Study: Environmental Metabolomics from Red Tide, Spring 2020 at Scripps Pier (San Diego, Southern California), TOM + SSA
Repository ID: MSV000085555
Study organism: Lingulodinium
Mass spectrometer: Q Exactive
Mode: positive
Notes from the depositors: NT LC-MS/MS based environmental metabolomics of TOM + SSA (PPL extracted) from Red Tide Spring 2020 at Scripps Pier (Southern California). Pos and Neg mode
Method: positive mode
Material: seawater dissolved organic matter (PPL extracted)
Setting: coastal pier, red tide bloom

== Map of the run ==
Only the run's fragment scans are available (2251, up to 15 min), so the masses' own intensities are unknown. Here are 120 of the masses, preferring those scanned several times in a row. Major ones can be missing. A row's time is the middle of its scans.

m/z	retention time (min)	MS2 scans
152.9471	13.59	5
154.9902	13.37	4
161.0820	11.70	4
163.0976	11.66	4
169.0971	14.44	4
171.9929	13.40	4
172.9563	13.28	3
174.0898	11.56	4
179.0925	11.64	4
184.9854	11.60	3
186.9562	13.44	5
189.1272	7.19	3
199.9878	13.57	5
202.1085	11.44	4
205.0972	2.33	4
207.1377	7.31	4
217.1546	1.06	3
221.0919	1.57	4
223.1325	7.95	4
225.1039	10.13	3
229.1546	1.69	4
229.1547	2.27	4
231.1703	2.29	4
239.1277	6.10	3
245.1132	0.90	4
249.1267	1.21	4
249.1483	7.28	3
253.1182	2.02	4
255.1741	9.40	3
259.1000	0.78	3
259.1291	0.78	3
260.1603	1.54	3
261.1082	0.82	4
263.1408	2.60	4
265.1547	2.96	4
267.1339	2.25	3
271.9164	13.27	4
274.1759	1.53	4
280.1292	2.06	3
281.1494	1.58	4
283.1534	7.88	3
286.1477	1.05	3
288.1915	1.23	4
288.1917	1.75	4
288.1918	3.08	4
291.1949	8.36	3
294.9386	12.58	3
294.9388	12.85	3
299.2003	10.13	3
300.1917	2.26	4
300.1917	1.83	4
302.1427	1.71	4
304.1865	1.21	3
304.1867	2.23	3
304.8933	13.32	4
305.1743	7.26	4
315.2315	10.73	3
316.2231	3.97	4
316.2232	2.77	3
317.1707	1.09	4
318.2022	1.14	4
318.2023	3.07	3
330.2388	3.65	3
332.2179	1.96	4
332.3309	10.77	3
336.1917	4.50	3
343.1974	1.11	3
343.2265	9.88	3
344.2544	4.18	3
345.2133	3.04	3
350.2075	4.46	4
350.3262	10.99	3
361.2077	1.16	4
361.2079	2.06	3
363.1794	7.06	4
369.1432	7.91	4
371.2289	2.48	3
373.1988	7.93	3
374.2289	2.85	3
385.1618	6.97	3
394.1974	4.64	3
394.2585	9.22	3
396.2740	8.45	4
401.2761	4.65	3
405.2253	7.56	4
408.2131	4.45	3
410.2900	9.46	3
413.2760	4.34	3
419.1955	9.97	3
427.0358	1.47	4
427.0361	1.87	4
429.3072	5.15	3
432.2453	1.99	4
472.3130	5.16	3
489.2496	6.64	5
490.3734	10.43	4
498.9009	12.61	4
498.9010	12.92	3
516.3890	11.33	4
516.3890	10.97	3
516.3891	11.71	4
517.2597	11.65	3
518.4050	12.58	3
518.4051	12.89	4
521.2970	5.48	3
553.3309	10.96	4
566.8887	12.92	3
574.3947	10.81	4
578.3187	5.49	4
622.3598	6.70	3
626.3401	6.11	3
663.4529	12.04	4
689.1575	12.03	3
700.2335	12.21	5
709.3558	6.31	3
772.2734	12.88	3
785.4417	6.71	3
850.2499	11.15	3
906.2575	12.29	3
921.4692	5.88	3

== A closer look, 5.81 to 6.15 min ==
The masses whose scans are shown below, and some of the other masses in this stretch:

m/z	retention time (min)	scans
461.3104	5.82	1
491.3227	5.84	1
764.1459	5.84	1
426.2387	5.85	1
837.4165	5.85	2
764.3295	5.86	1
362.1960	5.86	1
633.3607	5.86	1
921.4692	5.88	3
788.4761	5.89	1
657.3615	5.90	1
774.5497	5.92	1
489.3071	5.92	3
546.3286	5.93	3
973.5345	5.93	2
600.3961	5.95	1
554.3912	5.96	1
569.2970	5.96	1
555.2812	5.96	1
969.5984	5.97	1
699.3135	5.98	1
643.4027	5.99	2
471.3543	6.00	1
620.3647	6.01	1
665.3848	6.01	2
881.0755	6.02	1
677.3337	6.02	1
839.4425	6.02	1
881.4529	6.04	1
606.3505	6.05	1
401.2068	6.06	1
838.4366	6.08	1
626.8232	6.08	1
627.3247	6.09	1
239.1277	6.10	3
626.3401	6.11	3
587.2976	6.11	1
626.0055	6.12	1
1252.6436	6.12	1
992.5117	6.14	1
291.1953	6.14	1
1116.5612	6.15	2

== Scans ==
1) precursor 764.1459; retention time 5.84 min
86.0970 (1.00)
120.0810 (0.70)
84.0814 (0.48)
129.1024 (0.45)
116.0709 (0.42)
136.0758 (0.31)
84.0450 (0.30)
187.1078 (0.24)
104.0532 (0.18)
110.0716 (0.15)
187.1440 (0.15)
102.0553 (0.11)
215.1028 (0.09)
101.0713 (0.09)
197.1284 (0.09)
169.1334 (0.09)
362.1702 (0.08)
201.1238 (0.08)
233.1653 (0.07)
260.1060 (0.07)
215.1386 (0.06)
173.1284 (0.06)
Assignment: Low-mass fragments fit 173.1284 C8H17N2O2+, 169.1334 C9H17N2O+, 136.0758 C8H10NO+, 116.0709 C5H10NO2+, 110.0716 C5H8N3+, 102.0553 C4H8NO2+, 101.0713 C4H9N2O+, 86.0970 C5H12N+, 84.0814 C5H10N+, 84.0450 C4H6NO+. Possible markers: 136.0758 (tyrosine immonium), 110.0716 (histidine immonium), 86.0970 (leucine or isoleucine immonium).

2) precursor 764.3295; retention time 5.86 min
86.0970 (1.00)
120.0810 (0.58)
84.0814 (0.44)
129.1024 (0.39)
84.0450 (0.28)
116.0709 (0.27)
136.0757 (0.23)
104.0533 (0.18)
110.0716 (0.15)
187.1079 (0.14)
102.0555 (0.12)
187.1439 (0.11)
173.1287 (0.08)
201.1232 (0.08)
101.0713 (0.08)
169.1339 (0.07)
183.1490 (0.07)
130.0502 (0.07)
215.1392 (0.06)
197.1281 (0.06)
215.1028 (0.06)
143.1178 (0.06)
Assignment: Low-mass fragments fit 173.1287 C8H17N2O2+, 169.1339 C9H17N2O+, 143.1178 C7H15N2O+, 136.0757 C8H10NO+, 130.0502 C5H8NO3+, 116.0709 C5H10NO2+, 110.0716 C5H8N3+, 102.0555 C4H8NO2+, 101.0713 C4H9N2O+, 86.0970 C5H12N+, 84.0814 C5H10N+, 84.0450 C4H6NO+. Possible markers: 136.0757 (tyrosine immonium), 86.0970 (leucine or isoleucine immonium), 84.0814 (lysine or pipecolate immonium).

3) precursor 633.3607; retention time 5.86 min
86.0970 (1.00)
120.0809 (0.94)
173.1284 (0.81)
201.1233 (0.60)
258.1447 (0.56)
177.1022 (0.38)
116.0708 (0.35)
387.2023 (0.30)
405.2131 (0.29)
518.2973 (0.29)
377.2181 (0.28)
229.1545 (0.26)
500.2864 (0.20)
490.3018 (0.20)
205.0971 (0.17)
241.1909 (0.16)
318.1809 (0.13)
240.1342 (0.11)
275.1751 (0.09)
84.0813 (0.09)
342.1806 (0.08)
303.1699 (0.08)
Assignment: Ion C31H49N6O8+, likely [M+H]+ of C31H48N6O8; structure open. (p = 0.99). Likely class: Polypeptides.
Assigned peaks:
  84.0813 C5H10N+
  86.0970 C5H12N+
  116.0708 C5H10NO2+
  173.1284 C8H17N2O2+
  177.1022 C10H13N2O+
  201.1233 C9H17N2O3+
  205.0971 C11H13N2O2+
  229.1545 C11H21N2O3+
  240.1342 C11H18N3O3+
  241.1909 C13H25N2O2+
  258.1447 C11H20N3O4+
  275.1751 C16H23N2O2+
  303.1699 C17H23N2O3+
  318.1809 C17H24N3O3+
  405.2131 C20H29N4O5+
  490.3018 C25H40N5O5+
  500.2864 C26H38N5O5+
  518.2973 C26H40N5O6+

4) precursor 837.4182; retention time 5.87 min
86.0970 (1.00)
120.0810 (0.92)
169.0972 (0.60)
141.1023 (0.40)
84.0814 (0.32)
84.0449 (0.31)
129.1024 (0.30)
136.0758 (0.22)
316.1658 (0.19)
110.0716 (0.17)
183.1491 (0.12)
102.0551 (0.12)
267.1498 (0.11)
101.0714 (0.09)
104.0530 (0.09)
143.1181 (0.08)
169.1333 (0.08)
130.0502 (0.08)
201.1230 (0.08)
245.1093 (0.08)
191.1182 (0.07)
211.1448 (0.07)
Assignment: Low-mass fragments fit 169.0972 C8H13N2O2+, 143.1181 C7H15N2O+, 141.1023 C7H13N2O+, 136.0758 C8H10NO+, 130.0502 C5H8NO3+, 110.0716 C5H8N3+, 102.0551 C4H8NO2+, 101.0714 C4H9N2O+, 86.0970 C5H12N+, 84.0814 C5H10N+, 84.0449 C4H6NO+. Possible markers: 136.0758 (tyrosine immonium), 110.0716 (histidine immonium), 86.0970 (leucine or isoleucine immonium).

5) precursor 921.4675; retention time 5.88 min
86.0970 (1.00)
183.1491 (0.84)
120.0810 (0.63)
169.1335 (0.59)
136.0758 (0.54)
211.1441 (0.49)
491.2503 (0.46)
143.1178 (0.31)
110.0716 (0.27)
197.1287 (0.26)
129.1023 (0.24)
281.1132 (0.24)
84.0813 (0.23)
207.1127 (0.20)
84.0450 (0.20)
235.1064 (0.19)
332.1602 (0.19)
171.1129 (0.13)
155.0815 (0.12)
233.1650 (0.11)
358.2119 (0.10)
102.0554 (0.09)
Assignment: Ion C46H65N8O12+, likely [M+H]+ of C46H64N8O12; structure open. (p = 0.92).
Assigned peaks:
  84.0450 C4H6NO+
  84.0813 C5H10N+
  86.0970 C5H12N+
  102.0554 C4H8NO2+
  110.0716 C5H8N3+
  136.0758 C8H10NO+
  143.1178 C7H15N2O+
  155.0815 C7H11N2O2+
  169.1335 C9H17N2O+
  171.1129 C8H15N2O2+
  183.1491 C10H19N2O+
  197.1287 C10H17N2O2+
  207.1127 C11H15N2O2+
  211.1441 C11H19N2O2+
  233.1650 C14H21N2O+
  235.1064 C10H13N5O2+•
  281.1132 C13H17N2O5+
  332.1602 C17H22N3O4+

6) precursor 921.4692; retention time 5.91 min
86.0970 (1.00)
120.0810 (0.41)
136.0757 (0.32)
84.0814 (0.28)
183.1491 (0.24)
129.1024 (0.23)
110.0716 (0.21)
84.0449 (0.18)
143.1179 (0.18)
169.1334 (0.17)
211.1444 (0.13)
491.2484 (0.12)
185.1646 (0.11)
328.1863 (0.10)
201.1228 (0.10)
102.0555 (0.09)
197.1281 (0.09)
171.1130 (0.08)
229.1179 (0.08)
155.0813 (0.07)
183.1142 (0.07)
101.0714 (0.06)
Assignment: Ion C46H65N8O12+, likely [M+H]+ of C46H64N8O12; structure open. (p = 0.87).
Assigned peaks:
  84.0449 C4H6NO+
  84.0814 C5H10N+
  86.0970 C5H12N+
  101.0714 C4H9N2O+
  102.0555 C4H8NO2+
  110.0716 C5H8N3+
  136.0757 C8H10NO+
  143.1179 C7H15N2O+
  155.0813 C7H11N2O2+
  169.1334 C9H17N2O+
  171.1130 C8H15N2O2+
  183.1491 C10H19N2O+
  185.1646 C10H21N2O+
  197.1281 C10H17N2O2+
  201.1228 C9H17N2O3+
  211.1444 C11H19N2O2+
  229.1179 C10H17N2O4+
  328.1863 C15H26N3O5+

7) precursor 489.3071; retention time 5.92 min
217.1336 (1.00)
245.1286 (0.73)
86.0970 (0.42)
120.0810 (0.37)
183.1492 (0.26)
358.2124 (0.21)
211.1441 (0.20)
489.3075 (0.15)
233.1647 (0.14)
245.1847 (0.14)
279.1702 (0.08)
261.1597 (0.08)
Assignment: Ion C26H41N4O5+, likely [M+H]+ of C26H40N4O5; structure open. A better scan would help confirm this. (p = 0.77).
Assigned peaks:
  86.0970 C5H12N+
  183.1492 C10H19N2O+
  211.1441 C11H19N2O2+
  217.1336 C13H17N2O+
  233.1647 C14H21N2O+
  245.1286 C14H17N2O2+
  261.1597 C15H21N2O2+
  279.1702 C15H23N2O3+
  358.2124 C20H28N3O3+
  489.3075 C26H41N4O5+ precursor

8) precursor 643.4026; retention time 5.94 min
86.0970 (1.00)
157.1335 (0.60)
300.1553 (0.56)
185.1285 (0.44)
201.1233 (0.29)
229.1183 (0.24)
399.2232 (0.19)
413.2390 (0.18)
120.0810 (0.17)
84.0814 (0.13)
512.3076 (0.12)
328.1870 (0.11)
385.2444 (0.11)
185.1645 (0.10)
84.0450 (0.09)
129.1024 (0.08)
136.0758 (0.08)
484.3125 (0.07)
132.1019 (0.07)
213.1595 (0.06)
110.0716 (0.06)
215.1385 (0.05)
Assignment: Ion C30H55N6O9+, likely [M+H]+ of C30H54N6O9; structure open. (p = 0.97). Likely class: Carboxylic acids and derivatives.
Assigned peaks:
  84.0450 C4H6NO+
  84.0814 C5H10N+
  86.0970 C5H12N+
  110.0716 C5H8N3+
  132.1019 C6H14NO2+
  136.0758 C8H10NO+
  157.1335 C8H17N2O+
  185.1285 C9H17N2O2+
  185.1645 C10H21N2O+
  201.1233 C9H17N2O3+
  213.1595 C11H21N2O2+
  215.1385 C10H19N2O3+
  229.1183 C10H17N2O4+
  300.1553 C13H22N3O5+
  328.1870 C15H26N3O5+
  399.2232 C18H31N4O6+
  413.2390 C19H33N4O6+
  484.3125 C23H42N5O6+
  512.3076 C24H42N5O7+

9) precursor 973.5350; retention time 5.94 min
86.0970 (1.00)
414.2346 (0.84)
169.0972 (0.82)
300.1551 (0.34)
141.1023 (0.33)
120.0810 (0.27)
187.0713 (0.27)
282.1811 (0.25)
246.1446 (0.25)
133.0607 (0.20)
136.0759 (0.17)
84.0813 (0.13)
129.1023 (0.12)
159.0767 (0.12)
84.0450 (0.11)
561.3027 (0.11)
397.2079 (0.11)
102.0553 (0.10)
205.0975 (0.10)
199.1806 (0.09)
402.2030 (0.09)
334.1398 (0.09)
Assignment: Low-mass fragments fit 169.0972 C8H13N2O2+, 159.0767 C6H11N2O3+, 141.1023 C7H13N2O+, 136.0759 C8H10NO+, 102.0553 C4H8NO2+, 86.0970 C5H12N+, 84.0813 C5H10N+, 84.0450 C4H6NO+. Possible markers: 136.0759 (tyrosine immonium), 86.0970 (leucine or isoleucine immonium).

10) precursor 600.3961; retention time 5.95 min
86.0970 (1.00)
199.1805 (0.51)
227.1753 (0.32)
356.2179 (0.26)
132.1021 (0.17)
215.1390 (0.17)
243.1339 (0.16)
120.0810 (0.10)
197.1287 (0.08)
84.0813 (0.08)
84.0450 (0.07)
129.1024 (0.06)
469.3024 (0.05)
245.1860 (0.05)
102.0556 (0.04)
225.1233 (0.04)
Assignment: Ion C29H54N5O8+, likely [M+H]+ of C29H53N5O8; structure open. (p = 0.96).
Assigned peaks:
  84.0450 C4H6NO+
  84.0813 C5H10N+
  86.0970 C5H12N+
  102.0556 C4H8NO2+
  132.1021 C6H14NO2+
  197.1287 C10H17N2O2+
  199.1805 C11H23N2O+
  215.1390 C10H19N2O3+
  225.1233 C11H17N2O3+
  227.1753 C12H23N2O2+
  243.1339 C11H19N2O4+
  245.1860 C12H25N2O3+
  356.2179 C17H30N3O5+
  469.3024 C23H41N4O6+

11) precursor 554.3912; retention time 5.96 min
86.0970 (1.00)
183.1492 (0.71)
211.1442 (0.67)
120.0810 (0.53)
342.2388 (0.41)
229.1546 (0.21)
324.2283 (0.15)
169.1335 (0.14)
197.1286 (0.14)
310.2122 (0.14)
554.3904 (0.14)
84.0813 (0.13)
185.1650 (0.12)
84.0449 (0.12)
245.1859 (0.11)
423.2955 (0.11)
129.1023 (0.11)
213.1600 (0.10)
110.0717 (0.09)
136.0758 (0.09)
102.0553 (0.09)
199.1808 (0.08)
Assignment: Ion C28H52N5O6+, likely [M+H]+ of C28H51N5O6; structure open. (p = 0.95). Likely class: Polypeptides.
Assigned peaks:
  84.0449 C4H6NO+
  84.0813 C5H10N+
  86.0970 C5H12N+
  102.0553 C4H8NO2+
  110.0717 C5H8N3+
  136.0758 C8H10NO+
  169.1335 C9H17N2O+
  183.1492 C10H19N2O+
  185.1650 C10H21N2O+
  197.1286 C10H17N2O2+
  199.1808 C11H23N2O+
  211.1442 C11H19N2O2+
  213.1600 C11H21N2O2+
  229.1546 C11H21N2O3+
  245.1859 C12H25N2O3+
  310.2122 C16H28N3O3+
  324.2283 C17H30N3O3+
  342.2388 C17H32N3O4+
  423.2955 C22H39N4O4+
  554.3904 C28H52N5O6+ precursor

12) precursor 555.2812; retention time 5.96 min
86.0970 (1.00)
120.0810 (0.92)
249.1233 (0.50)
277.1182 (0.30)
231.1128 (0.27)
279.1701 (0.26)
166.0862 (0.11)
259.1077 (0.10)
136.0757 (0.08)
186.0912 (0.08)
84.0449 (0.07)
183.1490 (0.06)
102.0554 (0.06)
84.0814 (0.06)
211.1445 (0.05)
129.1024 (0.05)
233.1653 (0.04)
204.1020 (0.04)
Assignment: Composition C29H39N4O7+; not identified further. (p = 1.00). Likely class: Polypeptides.
Assigned peaks:
  84.0449 C4H6NO+
  84.0814 C5H10N+
  86.0970 C5H12N+
  102.0554 C4H8NO2+
  136.0757 C8H10NO+
  166.0862 C9H12NO2+
  183.1490 C10H19N2O+
  186.0912 C12H12NO+
  204.1020 C12H14NO2+
  211.1445 C11H19N2O2+
  231.1128 C13H15N2O2+
  233.1653 C14H21N2O+
  249.1233 C13H17N2O3+
  259.1077 C14H15N2O3+
  277.1182 C14H17N2O4+
  279.1701 C15H23N2O3+

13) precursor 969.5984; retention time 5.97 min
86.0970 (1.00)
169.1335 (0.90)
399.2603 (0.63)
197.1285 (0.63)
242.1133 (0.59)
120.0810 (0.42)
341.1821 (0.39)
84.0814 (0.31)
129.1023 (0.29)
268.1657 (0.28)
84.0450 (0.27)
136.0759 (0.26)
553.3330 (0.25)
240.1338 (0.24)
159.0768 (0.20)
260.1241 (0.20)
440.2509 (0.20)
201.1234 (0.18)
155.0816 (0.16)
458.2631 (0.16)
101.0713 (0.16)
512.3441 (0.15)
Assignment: Low-mass fragments fit 169.1335 C9H17N2O+, 159.0768 C6H11N2O3+, 155.0816 C7H11N2O2+, 136.0759 C8H10NO+, 101.0713 C4H9N2O+, 86.0970 C5H12N+, 84.0814 C5H10N+, 84.0450 C4H6NO+. Possible markers: 136.0759 (tyrosine immonium), 86.0970 (leucine or isoleucine immonium), 84.0814 (lysine or pipecolate immonium).

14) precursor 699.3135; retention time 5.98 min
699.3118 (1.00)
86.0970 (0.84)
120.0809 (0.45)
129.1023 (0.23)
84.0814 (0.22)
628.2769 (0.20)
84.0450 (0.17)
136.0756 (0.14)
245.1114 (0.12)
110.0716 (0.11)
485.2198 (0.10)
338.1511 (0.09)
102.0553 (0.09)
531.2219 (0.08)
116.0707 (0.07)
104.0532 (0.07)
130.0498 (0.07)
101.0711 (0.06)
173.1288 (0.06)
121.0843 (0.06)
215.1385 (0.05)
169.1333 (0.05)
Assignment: Low-mass fragments fit 173.1288 C8H17N2O2+, 136.0756 C8H10NO+, 130.0498 C5H8NO3+, 116.0707 C5H10NO2+, 110.0716 C5H8N3+, 102.0553 C4H8NO2+, 101.0711 C4H9N2O+, 86.0970 C5H12N+, 84.0814 C5H10N+, 84.0450 C4H6NO+. Possible markers: 136.0756 (tyrosine immonium), 86.0970 (leucine or isoleucine immonium), 84.0814 (lysine or pipecolate immonium).

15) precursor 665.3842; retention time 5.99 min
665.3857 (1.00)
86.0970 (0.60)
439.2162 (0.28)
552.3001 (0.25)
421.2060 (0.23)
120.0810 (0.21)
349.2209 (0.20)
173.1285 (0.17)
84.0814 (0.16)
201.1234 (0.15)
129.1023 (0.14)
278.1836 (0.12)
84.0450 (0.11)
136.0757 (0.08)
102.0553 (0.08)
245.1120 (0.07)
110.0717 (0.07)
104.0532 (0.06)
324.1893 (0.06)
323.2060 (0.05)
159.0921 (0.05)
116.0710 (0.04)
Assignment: Appears at about the same time as scan 8, and the two masses fit one molecule, C30H54N6O9, as [M+H]+ there and [M+Na]+ here. So this ion is probably C30H54N6NaO9+.
Assigned peaks:
  84.0450 C4H6NO+
  84.0814 C5H10N+
  86.0970 C5H12N+
  102.0553 C4H8NO2+
  110.0717 C5H8N3+
  116.0710 C5H10NO2+
  136.0757 C8H10NO+
  159.0921 C10H11N2+
  173.1285 C8H17N2O2+
  201.1234 C9H17N2O3+
  552.3001 C24H43N5NaO8+
  665.3857 C30H54N6NaO9+ precursor

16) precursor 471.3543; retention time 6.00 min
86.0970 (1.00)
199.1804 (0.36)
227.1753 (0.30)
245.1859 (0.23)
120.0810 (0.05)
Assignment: Ion C24H47N4O5+, likely [M+H]+ of C24H46N4O5; structure open. (p = 0.99).
Assigned peaks:
  86.0970 C5H12N+
  199.1804 C11H23N2O+
  227.1753 C12H23N2O2+
  245.1859 C12H25N2O3+

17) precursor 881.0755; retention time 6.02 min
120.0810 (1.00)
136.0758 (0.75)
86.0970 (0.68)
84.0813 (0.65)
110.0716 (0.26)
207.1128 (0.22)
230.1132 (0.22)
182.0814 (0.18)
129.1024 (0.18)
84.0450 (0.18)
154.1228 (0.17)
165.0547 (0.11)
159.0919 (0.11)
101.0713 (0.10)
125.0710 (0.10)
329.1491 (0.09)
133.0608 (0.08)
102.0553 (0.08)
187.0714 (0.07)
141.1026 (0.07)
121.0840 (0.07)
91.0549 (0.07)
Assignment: Low-mass fragments fit 159.0919 C10H11N2+, 154.1228 C9H16NO+, 141.1026 C7H13N2O+, 136.0758 C8H10NO+, 125.0710 C6H9N2O+, 110.0716 C5H8N3+, 102.0553 C4H8NO2+, 101.0713 C4H9N2O+, 91.0549 C7H7+, 86.0970 C5H12N+, 84.0813 C5H10N+, 84.0450 C4H6NO+. Possible markers: 136.0758 (tyrosine immonium), 110.0716 (histidine immonium), 86.0970 (leucine or isoleucine immonium).

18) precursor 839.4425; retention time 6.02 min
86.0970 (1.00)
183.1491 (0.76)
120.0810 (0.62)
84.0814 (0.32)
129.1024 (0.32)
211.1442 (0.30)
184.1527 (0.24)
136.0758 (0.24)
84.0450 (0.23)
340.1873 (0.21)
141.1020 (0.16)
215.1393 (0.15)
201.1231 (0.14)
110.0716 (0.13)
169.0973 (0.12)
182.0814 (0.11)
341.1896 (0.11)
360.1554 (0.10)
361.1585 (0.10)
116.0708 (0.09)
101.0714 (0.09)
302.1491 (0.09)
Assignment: Low-mass fragments fit 169.0973 C8H13N2O2+, 141.1020 C7H13N2O+, 136.0758 C8H10NO+, 116.0708 C5H10NO2+, 110.0716 C5H8N3+, 101.0714 C4H9N2O+, 86.0970 C5H12N+, 84.0814 C5H10N+, 84.0450 C4H6NO+. Possible markers: 136.0758 (tyrosine immonium), 86.0970 (leucine or isoleucine immonium), 84.0814 (lysine or pipecolate immonium).

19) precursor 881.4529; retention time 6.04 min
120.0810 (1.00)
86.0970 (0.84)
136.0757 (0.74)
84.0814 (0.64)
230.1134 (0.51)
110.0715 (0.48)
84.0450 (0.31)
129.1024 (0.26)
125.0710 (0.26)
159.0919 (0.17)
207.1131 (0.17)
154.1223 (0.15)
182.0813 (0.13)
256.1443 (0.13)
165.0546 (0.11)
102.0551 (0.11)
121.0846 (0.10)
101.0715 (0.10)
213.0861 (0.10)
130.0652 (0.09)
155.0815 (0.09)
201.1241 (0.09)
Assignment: Low-mass fragments fit 159.0919 C10H11N2+, 155.0815 C7H11N2O2+, 136.0757 C8H10NO+, 130.0652 C9H8N+, 125.0710 C6H9N2O+, 110.0715 C5H8N3+, 102.0551 C4H8NO2+, 101.0715 C4H9N2O+, 86.0970 C5H12N+, 84.0814 C5H10N+, 84.0450 C4H6NO+. Possible markers: 159.0919 (tryptophan immonium), 136.0757 (tyrosine immonium), 110.0715 (histidine immonium).

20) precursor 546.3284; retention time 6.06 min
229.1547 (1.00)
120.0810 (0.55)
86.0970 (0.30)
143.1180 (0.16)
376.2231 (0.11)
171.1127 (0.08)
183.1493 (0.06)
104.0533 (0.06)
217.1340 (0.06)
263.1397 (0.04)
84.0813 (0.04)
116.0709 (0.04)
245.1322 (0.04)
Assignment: Ion C28H44N5O6+, likely [M+H]+ of C28H43N5O6; structure open. (p = 0.99).
Assigned peaks:
  84.0813 C5H10N+
  86.0970 C5H12N+
  116.0709 C5H10NO2+
  143.1180 C7H15N2O+
  171.1127 C8H15N2O2+
  183.1493 C10H19N2O+
  217.1340 C13H17N2O+
  229.1547 C11H21N2O3+
  245.1322 C19H17+
  263.1397 C14H19N2O3+
  376.2231 C20H30N3O4+

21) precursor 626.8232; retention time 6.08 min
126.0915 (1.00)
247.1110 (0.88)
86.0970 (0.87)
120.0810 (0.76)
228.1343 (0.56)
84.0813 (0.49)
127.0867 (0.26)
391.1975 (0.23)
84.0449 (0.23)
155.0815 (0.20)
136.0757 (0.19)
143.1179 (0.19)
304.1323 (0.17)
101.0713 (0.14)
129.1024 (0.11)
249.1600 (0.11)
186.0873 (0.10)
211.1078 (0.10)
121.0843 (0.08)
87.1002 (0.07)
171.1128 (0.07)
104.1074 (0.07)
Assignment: Low-mass fragments fit 171.1128 C8H15N2O2+, 155.0815 C7H11N2O2+, 143.1179 C7H15N2O+, 136.0757 C8H10NO+, 127.0867 C6H11N2O+, 126.0915 C7H12NO+, 104.1074 C5H14NO+, 101.0713 C4H9N2O+, 86.0970 C5H12N+, 84.0813 C5H10N+, 84.0449 C4H6NO+. Possible markers: 136.0757 (tyrosine immonium), 86.0970 (leucine or isoleucine immonium), 84.0813 (lysine or pipecolate immonium).

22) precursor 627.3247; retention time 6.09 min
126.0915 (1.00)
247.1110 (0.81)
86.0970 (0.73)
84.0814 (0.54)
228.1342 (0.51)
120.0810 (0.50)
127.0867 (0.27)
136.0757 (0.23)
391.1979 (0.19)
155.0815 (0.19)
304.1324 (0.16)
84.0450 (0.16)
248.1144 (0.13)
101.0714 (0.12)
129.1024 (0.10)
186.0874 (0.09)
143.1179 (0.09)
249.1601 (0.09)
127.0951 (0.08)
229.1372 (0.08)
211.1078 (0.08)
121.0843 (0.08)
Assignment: Low-mass fragments fit 155.0815 C7H11N2O2+, 143.1179 C7H15N2O+, 136.0757 C8H10NO+, 127.0867 C6H11N2O+, 126.0915 C7H12NO+, 101.0714 C4H9N2O+, 86.0970 C5H12N+, 84.0814 C5H10N+, 84.0450 C4H6NO+. Possible markers: 136.0757 (tyrosine immonium), 86.0970 (leucine or isoleucine immonium), 84.0814 (lysine or pipecolate immonium).

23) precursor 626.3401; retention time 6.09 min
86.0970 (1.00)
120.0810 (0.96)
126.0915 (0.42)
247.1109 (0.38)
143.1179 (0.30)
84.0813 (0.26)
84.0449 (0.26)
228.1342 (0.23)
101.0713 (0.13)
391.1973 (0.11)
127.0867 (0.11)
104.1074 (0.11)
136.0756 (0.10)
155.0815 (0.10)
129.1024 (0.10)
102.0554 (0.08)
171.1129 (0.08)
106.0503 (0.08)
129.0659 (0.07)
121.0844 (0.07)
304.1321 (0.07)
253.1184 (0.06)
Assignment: Low-mass fragments fit 171.1129 C8H15N2O2+, 155.0815 C7H11N2O2+, 143.1179 C7H15N2O+, 136.0756 C8H10NO+, 129.0659 C5H9N2O2+, 127.0867 C6H11N2O+, 126.0915 C7H12NO+, 106.0503 C3H8NO3+, 104.1074 C5H14NO+, 102.0554 C4H8NO2+, 101.0713 C4H9N2O+, 86.0970 C5H12N+, 84.0813 C5H10N+, 84.0449 C4H6NO+. Possible markers: 86.0970 (leucine or isoleucine immonium), 84.0813 (lysine or pipecolate immonium), 84.0449 (glutamate or glutamine fragment). Tentative formulas, best first: C32H49N3NaO8+ 0.11.

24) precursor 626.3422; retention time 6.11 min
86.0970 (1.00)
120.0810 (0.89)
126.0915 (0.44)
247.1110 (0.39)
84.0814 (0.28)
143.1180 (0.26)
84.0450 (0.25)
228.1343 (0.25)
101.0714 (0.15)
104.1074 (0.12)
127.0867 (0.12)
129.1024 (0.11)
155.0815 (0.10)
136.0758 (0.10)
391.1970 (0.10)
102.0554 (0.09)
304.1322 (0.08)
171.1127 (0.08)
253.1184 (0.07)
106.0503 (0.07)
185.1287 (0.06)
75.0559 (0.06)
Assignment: Low-mass fragments fit 171.1127 C8H15N2O2+, 155.0815 C7H11N2O2+, 143.1180 C7H15N2O+, 136.0758 C8H10NO+, 127.0867 C6H11N2O+, 126.0915 C7H12NO+, 106.0503 C3H8NO3+, 104.1074 C5H14NO+, 102.0554 C4H8NO2+, 101.0714 C4H9N2O+, 86.0970 C5H12N+, 84.0814 C5H10N+, 84.0450 C4H6NO+, 75.0559 C2H7N2O+. Possible markers: 86.0970 (leucine or isoleucine immonium), 84.0814 (lysine or pipecolate immonium), 84.0450 (glutamate or glutamine fragment). Tentative formulas, best first: C34H48N3O8+ 0.10.

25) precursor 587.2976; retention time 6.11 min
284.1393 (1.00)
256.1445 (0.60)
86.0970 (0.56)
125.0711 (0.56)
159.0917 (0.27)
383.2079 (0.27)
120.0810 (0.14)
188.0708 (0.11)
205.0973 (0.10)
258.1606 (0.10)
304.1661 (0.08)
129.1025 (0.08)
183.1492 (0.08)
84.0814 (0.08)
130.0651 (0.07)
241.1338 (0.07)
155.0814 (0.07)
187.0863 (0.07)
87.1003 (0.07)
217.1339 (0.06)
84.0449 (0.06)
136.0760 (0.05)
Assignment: Ion C32H39N6O5+, likely [M+H]+ of C32H38N6O5; structure open. (p = 0.99). Likely class: Polypeptides.
Assigned peaks:
  84.0449 C4H6NO+
  84.0814 C5H10N+
  86.0970 C5H12N+
  125.0711 C6H9N2O+
  130.0651 C9H8N+
  136.0760 C8H10NO+
  155.0814 C7H11N2O2+
  159.0917 C10H11N2+
  183.1492 C10H19N2O+
  187.0863 C11H11N2O+
  188.0708 C11H10NO2+
  205.0973 C11H13N2O2+
  217.1339 C13H17N2O+
  241.1338 C15H17N2O+
  256.1445 C15H18N3O+
  258.1606 C15H20N3O+
  284.1393 C16H18N3O2+
  304.1661 C16H22N3O3+
  383.2079 C21H27N4O3+
Possible structures for C32H38N6O5 [M+H]+ (probability):
  0.19 CC(C)C(NC(=O)C(Cc1c[nH]c2ccccc12)NC(=O)C1CCCN1)C(=O)NC(Cc1c[nH]c2ccccc12)C(=O)O (in silico)
  0.81 none of these

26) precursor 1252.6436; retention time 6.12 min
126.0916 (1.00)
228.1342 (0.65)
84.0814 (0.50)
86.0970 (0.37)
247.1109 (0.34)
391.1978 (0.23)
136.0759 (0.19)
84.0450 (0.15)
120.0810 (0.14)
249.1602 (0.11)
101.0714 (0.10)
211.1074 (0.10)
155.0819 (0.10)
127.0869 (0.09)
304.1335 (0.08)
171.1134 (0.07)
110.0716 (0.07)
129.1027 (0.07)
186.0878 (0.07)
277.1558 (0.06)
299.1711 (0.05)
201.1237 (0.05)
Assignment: Low-mass fragments fit 171.1134 C8H15N2O2+, 155.0819 C7H11N2O2+, 136.0759 C8H10NO+, 127.0869 C6H11N2O+, 126.0916 C7H12NO+, 110.0716 C5H8N3+, 101.0714 C4H9N2O+, 86.0970 C5H12N+, 84.0814 C5H10N+, 84.0450 C4H6NO+. Possible markers: 136.0759 (tyrosine immonium), 86.0970 (leucine or isoleucine immonium), 84.0814 (lysine or pipecolate immonium).

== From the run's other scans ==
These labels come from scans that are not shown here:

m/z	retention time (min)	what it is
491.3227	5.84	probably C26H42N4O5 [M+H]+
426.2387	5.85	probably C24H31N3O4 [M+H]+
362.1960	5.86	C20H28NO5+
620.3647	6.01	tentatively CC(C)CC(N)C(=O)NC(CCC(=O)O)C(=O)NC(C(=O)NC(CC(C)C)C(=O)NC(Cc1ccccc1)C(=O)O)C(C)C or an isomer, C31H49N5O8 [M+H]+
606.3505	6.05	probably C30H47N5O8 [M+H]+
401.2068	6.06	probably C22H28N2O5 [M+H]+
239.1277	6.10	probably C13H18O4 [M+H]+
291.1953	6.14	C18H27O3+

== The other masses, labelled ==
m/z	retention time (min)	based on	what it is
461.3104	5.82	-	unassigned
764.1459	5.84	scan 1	unassigned
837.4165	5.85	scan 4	unassigned
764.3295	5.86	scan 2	unassigned
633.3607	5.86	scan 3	probably C31H48N6O8 [M+H]+
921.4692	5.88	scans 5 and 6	probably C46H64N8O12 [M+H]+
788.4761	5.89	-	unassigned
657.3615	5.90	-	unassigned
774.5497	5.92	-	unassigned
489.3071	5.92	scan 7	probably C26H40N4O5 [M+H]+
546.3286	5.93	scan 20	probably C28H43N5O6 [M+H]+
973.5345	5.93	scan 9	unassigned
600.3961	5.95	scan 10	probably C29H53N5O8 [M+H]+
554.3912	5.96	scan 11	probably C28H51N5O6 [M+H]+
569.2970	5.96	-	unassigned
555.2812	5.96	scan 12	C29H39N4O7+
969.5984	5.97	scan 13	unassigned
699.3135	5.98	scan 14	unassigned
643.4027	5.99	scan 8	probably C30H54N6O9 [M+H]+
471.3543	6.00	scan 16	probably C24H46N4O5 [M+H]+
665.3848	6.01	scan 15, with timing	probably [M+Na]+ of the molecule that gives 643.4027 (C30H54N6O9)
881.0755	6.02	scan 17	unassigned
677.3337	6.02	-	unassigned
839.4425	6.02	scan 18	unassigned
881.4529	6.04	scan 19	unassigned
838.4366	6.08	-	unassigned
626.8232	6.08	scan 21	unassigned
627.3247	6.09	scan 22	unassigned
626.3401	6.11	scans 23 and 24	unassigned
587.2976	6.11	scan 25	probably C32H38N6O5 [M+H]+
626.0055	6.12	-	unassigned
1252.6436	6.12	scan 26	unassigned
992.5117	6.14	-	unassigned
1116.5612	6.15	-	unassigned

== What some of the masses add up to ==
- At 5.99 min, 2 masses probably come from one molecule, C30H54N6O9: 643.4027 [M+H]+ and 665.3848 [M+Na]+.